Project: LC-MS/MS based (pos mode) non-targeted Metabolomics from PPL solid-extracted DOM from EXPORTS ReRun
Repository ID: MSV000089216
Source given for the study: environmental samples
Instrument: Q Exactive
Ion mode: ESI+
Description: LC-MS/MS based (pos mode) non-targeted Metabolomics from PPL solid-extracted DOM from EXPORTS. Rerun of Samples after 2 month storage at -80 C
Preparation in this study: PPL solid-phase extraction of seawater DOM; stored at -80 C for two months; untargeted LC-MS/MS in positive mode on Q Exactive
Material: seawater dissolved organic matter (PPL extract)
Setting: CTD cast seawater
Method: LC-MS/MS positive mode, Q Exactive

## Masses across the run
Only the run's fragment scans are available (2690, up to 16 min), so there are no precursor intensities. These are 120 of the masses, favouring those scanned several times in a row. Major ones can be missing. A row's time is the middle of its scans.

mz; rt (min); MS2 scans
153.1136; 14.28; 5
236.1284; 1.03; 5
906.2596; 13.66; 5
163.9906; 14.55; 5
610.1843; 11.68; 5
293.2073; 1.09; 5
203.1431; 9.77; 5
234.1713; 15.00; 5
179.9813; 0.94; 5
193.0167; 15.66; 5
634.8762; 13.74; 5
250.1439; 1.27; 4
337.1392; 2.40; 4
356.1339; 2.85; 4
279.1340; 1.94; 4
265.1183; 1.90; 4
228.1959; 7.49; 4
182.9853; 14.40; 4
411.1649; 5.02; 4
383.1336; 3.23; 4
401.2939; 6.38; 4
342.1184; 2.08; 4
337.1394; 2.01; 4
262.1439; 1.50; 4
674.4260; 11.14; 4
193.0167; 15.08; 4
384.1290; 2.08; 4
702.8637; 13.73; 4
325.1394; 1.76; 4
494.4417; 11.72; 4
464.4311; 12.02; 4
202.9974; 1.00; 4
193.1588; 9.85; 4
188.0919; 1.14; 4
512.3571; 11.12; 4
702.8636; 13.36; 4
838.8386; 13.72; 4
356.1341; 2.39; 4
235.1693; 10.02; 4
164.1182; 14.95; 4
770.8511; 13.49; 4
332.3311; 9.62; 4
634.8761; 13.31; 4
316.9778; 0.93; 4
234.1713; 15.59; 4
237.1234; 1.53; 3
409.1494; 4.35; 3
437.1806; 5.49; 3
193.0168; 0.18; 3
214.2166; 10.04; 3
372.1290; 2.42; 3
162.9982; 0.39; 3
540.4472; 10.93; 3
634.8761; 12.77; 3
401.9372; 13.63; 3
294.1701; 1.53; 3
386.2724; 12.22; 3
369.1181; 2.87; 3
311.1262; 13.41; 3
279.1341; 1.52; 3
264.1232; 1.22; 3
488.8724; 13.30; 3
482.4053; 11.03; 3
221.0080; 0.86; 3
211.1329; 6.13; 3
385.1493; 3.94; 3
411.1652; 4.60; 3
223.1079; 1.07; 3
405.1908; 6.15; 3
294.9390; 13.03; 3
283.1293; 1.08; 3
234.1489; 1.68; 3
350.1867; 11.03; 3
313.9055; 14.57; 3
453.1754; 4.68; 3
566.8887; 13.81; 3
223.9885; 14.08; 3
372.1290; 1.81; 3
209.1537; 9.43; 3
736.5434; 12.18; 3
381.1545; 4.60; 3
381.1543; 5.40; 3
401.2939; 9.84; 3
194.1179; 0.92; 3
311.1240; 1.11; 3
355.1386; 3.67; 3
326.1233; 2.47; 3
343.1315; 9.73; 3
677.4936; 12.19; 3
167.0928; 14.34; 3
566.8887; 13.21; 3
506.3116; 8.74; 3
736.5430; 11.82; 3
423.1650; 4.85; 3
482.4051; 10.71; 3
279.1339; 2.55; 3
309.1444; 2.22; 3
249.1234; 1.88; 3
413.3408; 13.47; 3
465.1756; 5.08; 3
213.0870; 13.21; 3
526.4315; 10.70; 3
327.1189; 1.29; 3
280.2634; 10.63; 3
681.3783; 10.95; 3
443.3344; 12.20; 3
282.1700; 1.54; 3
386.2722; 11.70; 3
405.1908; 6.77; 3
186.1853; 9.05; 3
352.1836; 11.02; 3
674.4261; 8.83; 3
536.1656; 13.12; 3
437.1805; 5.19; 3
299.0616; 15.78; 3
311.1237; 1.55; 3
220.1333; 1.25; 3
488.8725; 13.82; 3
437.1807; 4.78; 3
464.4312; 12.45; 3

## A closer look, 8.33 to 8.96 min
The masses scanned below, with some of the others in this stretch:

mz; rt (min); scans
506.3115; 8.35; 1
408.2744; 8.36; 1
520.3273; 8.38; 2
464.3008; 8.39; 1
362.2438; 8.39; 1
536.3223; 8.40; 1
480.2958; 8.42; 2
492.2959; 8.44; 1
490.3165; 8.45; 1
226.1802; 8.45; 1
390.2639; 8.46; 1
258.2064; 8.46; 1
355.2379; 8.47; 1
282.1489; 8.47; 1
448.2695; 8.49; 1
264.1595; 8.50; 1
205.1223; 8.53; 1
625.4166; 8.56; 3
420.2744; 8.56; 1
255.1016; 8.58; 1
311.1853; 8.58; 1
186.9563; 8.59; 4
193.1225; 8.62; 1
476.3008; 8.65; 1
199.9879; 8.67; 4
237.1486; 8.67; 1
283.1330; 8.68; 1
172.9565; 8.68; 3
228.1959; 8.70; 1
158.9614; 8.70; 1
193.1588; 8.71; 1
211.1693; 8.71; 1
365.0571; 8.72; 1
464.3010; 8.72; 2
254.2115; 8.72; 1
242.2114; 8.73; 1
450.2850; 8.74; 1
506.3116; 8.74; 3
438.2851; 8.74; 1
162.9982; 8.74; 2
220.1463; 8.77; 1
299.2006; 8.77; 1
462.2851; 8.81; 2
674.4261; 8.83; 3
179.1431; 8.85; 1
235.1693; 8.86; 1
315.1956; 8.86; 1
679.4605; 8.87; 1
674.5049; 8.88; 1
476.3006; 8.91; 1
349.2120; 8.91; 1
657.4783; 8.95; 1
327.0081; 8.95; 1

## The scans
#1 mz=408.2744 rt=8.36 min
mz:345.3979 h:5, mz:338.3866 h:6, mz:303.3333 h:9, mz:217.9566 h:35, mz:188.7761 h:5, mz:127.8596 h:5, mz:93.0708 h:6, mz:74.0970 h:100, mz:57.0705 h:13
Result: Ion formula probably C23H38NO5+. This scan alone may not settle the call. (p = 0.81).
Assigned peaks:
- 57.0705 = C4H9+
- 74.0970 = C4H12N+
- 93.0708 = C7H9+

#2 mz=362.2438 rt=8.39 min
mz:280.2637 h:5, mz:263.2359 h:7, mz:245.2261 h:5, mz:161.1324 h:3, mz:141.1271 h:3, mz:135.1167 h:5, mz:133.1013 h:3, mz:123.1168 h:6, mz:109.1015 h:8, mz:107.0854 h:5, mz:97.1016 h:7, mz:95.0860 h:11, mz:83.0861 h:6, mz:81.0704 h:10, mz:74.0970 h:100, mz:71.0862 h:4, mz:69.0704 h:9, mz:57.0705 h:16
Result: Tentative formulas, best first: C20H32N3O3+ 0.68. The first would be C20H31N3O3 as [M+H]+. Assuming C20H32N3O3+: assigned ions: 135.1167 C10H15+, 123.1168 C9H15+, 109.1015 C8H13+, 107.0854 C8H11+, 97.1016 C7H13+, 95.0860 C7H11+, 83.0861 C6H11+, 81.0704 C6H9+, 74.0970 C4H12N+, 71.0862 C5H11+, 69.0704 C5H9+, 57.0705 C4H9+. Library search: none.

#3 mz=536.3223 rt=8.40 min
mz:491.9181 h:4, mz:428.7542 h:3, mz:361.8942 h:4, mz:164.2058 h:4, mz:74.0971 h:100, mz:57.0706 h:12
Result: By mass alone: 74.0971 C4H12N+. Tentative formulas, best first: C29H46NO8+ 0.29. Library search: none.

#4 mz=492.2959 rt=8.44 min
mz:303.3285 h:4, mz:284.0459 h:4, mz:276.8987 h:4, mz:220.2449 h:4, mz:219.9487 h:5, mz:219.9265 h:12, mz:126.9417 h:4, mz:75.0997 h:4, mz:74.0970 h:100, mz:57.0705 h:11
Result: By mass alone: 74.0970 C4H12N+, 57.0705 C4H9+. Tentative formulas, best first: C27H42NO7+ 0.34. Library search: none.

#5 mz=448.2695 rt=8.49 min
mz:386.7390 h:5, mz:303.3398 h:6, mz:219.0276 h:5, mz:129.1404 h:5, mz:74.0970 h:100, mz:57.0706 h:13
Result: By mass alone: 74.0970 C4H12N+. Tentative formulas, best first: C25H38NO6+ 0.25. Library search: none.

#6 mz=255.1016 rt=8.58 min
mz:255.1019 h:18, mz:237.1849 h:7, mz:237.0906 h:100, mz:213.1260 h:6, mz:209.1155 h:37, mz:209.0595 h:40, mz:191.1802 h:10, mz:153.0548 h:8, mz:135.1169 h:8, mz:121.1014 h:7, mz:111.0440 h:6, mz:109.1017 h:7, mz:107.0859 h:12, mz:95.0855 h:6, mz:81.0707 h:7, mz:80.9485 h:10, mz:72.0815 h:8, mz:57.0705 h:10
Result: Ion formula probably C16H15O3+. Another ion of the same compound would help confirm this.

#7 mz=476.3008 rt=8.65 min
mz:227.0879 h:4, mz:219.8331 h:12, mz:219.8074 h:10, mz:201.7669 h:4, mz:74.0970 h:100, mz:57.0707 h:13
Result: Ion formula probably C27H42NO6+. (p = 0.71).
Assigned peaks:
- 57.0707 = C4H9+
- 74.0970 = C4H12N+

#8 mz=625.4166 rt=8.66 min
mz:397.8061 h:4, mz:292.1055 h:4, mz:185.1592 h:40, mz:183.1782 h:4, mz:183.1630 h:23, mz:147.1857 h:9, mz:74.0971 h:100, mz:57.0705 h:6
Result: By mass alone: 74.0971 C4H12N+, 57.0705 C4H9+. No confident formula. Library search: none.

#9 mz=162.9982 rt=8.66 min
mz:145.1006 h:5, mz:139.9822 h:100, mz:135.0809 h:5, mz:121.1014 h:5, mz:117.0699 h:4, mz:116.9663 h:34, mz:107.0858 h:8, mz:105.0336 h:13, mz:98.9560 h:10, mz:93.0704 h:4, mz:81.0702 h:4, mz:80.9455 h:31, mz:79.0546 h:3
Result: Reads as inorganic or metal-containing ion. This scan alone may not settle the call. (p = 0.78)

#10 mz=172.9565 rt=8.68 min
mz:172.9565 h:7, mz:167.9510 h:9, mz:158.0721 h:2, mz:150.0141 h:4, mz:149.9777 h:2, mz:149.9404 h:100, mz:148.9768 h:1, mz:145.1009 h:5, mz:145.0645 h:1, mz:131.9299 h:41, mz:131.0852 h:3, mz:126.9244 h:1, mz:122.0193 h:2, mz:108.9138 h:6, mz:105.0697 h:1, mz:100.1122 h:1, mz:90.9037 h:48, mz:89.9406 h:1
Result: Reads as inorganic or metal-containing ion. (p = 0.80)

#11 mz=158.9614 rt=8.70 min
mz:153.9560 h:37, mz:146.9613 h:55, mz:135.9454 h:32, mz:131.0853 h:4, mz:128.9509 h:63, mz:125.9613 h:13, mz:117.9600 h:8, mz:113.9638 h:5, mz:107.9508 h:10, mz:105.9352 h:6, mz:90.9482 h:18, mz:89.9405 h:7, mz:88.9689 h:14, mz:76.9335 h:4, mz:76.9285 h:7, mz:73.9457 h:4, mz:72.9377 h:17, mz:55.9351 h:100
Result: Reads as salt cluster ion. (p = 0.80)

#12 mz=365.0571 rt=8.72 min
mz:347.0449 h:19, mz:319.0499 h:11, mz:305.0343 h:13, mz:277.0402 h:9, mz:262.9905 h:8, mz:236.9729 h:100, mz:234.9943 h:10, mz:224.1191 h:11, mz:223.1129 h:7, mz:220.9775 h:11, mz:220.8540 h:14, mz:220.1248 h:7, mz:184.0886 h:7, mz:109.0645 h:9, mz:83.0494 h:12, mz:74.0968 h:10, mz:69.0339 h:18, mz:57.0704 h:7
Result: By mass alone: 83.0494 C5H7O+, 74.0968 C4H12N+, 69.0339 C4H5O+, 57.0704 C4H9+. No confident formula. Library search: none.

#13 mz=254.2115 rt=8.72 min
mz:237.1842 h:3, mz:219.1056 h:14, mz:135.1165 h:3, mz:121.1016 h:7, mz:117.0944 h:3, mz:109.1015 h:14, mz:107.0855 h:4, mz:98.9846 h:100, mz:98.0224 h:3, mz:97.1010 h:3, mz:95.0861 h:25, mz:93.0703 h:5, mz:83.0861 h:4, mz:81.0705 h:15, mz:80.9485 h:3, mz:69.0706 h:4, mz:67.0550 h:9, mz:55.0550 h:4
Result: Composition C15H28NO2+; not identified further. Some main peaks are unassigned, so the spectrum may be mixed.

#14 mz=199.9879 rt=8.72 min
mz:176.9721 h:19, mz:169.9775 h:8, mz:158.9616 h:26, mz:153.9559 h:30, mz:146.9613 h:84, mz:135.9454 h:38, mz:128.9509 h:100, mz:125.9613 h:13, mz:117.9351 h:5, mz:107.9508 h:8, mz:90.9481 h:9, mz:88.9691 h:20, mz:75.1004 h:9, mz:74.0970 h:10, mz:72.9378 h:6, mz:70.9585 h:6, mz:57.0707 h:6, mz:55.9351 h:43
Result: Reads as inorganic or metal-containing ion. (p = 0.80)

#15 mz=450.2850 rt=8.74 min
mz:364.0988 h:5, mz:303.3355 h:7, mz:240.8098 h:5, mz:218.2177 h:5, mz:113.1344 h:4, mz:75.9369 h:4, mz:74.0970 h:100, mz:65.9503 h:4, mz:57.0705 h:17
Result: Ion formula probably C25H40NO6+. This scan alone may not settle the call. (p = 0.70).
Assigned peaks:
- 57.0705 = C4H9+
- 74.0970 = C4H12N+

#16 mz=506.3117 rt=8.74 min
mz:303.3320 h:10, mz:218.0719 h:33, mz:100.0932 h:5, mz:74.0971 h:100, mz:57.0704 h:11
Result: Ion formula probably C28H44NO7+. Another ion of the same compound would help confirm this. (p = 0.53).
Assigned peaks:
- 57.0704 = C4H9+
- 74.0971 = C4H12N+

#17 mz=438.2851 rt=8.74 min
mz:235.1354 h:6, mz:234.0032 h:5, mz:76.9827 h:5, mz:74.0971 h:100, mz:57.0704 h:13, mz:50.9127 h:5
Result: Ion formula probably C24H40NO6+. This scan alone may not settle the call. (p = 0.77).
Assigned peaks:
- 57.0704 = C4H9+
- 74.0971 = C4H12N+

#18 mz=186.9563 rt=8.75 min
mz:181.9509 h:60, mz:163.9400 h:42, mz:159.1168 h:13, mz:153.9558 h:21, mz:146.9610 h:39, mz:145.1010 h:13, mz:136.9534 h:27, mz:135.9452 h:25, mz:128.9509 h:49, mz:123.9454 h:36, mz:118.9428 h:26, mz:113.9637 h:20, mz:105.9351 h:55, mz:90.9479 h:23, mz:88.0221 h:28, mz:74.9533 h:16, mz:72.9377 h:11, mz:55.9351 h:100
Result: Reads as inorganic or metal-containing ion. (p = 0.80)

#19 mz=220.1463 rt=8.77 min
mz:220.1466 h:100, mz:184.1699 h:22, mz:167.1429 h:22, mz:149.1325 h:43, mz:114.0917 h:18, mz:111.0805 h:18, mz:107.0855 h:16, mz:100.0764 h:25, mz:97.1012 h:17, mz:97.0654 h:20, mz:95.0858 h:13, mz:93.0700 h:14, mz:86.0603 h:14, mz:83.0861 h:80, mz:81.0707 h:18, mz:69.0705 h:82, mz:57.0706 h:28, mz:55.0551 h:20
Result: Precursor loses HCl to 184.1699. By mass alone: 149.1325 C11H17+, 114.0917 C6H12NO+, 111.0805 C7H11O+, 107.0855 C8H11+, 100.0764 C5H10NO+, 97.1012 C7H13+, 97.0654 C6H9O+, 95.0858 C7H11+, 93.0700 C7H9+, 86.0603 C4H8NO+, 83.0861 C6H11+, 69.0705 C5H9+. No confident formula. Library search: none.

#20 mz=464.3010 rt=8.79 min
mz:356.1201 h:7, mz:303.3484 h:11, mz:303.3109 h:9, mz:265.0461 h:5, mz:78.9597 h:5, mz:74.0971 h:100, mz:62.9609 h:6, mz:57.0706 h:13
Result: Ion formula probably C26H42NO6+. This scan alone may not settle the call. (p = 0.88).
Assigned peaks:
- 57.0706 = C4H9+

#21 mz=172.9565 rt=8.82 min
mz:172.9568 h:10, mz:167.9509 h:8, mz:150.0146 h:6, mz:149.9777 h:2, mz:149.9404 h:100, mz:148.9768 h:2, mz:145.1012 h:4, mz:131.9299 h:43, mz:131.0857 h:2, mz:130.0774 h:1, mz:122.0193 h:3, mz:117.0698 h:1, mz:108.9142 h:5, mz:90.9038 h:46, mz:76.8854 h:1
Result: Reads as inorganic or metal-containing ion. (p = 0.80)

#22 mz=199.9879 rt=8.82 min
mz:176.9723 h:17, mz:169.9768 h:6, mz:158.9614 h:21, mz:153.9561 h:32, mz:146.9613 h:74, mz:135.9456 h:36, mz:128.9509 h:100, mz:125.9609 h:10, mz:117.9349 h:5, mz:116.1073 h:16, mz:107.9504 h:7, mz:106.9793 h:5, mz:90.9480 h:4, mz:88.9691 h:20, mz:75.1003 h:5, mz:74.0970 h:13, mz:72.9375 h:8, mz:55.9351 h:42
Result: Reads as inorganic or metal-containing ion. (p = 0.80)

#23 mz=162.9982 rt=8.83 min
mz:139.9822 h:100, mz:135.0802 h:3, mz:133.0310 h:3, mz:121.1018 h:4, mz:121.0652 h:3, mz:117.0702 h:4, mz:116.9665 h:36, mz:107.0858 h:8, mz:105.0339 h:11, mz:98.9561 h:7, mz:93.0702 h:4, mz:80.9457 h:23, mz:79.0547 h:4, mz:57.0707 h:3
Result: Reads as inorganic or metal-containing ion. (p = 0.80)

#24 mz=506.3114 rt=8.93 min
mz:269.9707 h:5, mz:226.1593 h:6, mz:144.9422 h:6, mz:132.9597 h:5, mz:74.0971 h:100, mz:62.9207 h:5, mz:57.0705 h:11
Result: Ion formula probably C28H44NO7+. (p = 0.51).
Assigned peaks:
- 57.0705 = C4H9+
- 74.0971 = C4H12N+
- 226.1593 = C16H20N+

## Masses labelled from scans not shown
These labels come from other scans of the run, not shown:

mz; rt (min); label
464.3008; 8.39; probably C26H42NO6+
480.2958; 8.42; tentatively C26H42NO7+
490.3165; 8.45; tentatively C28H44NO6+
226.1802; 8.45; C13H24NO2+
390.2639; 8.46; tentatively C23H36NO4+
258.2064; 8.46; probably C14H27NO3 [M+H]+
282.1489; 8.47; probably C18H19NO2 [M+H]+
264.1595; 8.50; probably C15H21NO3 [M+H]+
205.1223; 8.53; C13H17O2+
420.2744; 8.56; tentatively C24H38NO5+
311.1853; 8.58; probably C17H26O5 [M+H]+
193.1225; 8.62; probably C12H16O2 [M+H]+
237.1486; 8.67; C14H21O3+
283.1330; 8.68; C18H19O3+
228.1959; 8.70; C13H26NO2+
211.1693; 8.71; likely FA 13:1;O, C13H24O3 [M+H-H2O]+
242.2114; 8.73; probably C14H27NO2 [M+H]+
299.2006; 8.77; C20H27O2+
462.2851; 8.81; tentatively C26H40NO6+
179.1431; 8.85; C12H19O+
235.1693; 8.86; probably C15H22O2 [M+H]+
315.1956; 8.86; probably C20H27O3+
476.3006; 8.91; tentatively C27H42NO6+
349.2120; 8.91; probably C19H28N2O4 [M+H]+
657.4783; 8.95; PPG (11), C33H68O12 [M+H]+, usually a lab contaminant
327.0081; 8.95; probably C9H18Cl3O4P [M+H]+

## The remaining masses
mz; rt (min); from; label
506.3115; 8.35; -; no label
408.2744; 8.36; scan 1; tentatively C23H38NO5+
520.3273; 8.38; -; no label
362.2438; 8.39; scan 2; no label
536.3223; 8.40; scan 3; no label
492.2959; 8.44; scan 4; no label
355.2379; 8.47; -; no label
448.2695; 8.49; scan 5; no label
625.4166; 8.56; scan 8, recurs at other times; no label (perhaps background, or a peak's tail)
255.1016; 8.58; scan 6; tentatively C16H15O3+
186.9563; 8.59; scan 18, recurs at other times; probably an inorganic or metal-containing ion (perhaps background, or a peak's tail)
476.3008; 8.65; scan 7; tentatively C27H42NO6+
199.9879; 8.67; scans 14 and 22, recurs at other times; probably an inorganic or metal-containing ion (perhaps background, or a peak's tail)
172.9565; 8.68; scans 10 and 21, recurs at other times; probably an inorganic or metal-containing ion (perhaps background, or a peak's tail)
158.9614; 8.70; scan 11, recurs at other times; probably a salt cluster ion (perhaps background, or a peak's tail)
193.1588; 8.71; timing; probably [M+H-2H2O]+ of the molecule that gives 211.1693 (likely FA 13:1;O)
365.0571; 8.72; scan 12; no label
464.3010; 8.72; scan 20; tentatively C26H42NO6+
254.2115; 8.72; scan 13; probably C15H28NO2+ (the spectrum may be mixed)
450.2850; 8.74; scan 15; tentatively C25H40NO6+
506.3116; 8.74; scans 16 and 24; tentatively C28H44NO7+
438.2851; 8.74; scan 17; tentatively C24H40NO6+
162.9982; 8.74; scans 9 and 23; probably an inorganic or metal-containing ion
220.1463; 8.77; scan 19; no label
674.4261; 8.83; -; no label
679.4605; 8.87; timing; probably [M+Na]+ of the molecule that gives 657.4783 (PPG (11)), usually a lab contaminant
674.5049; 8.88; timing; probably [M+NH4]+ of the molecule that gives 657.4783 (PPG (11)), usually a lab contaminant

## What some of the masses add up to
- At 8.71 min, 2 masses probably come from one molecule, likely FA 13:1;O (C13H24O3): 211.1693 [M+H-H2O]+ and 193.1588 [M+H-2H2O]+.
- At 8.95 min, 3 masses probably come from one molecule, PPG (11) (C33H68O12), usually a lab contaminant: 657.4783 [M+H]+, 679.4605 [M+Na]+ and 674.5049 [M+NH4]+.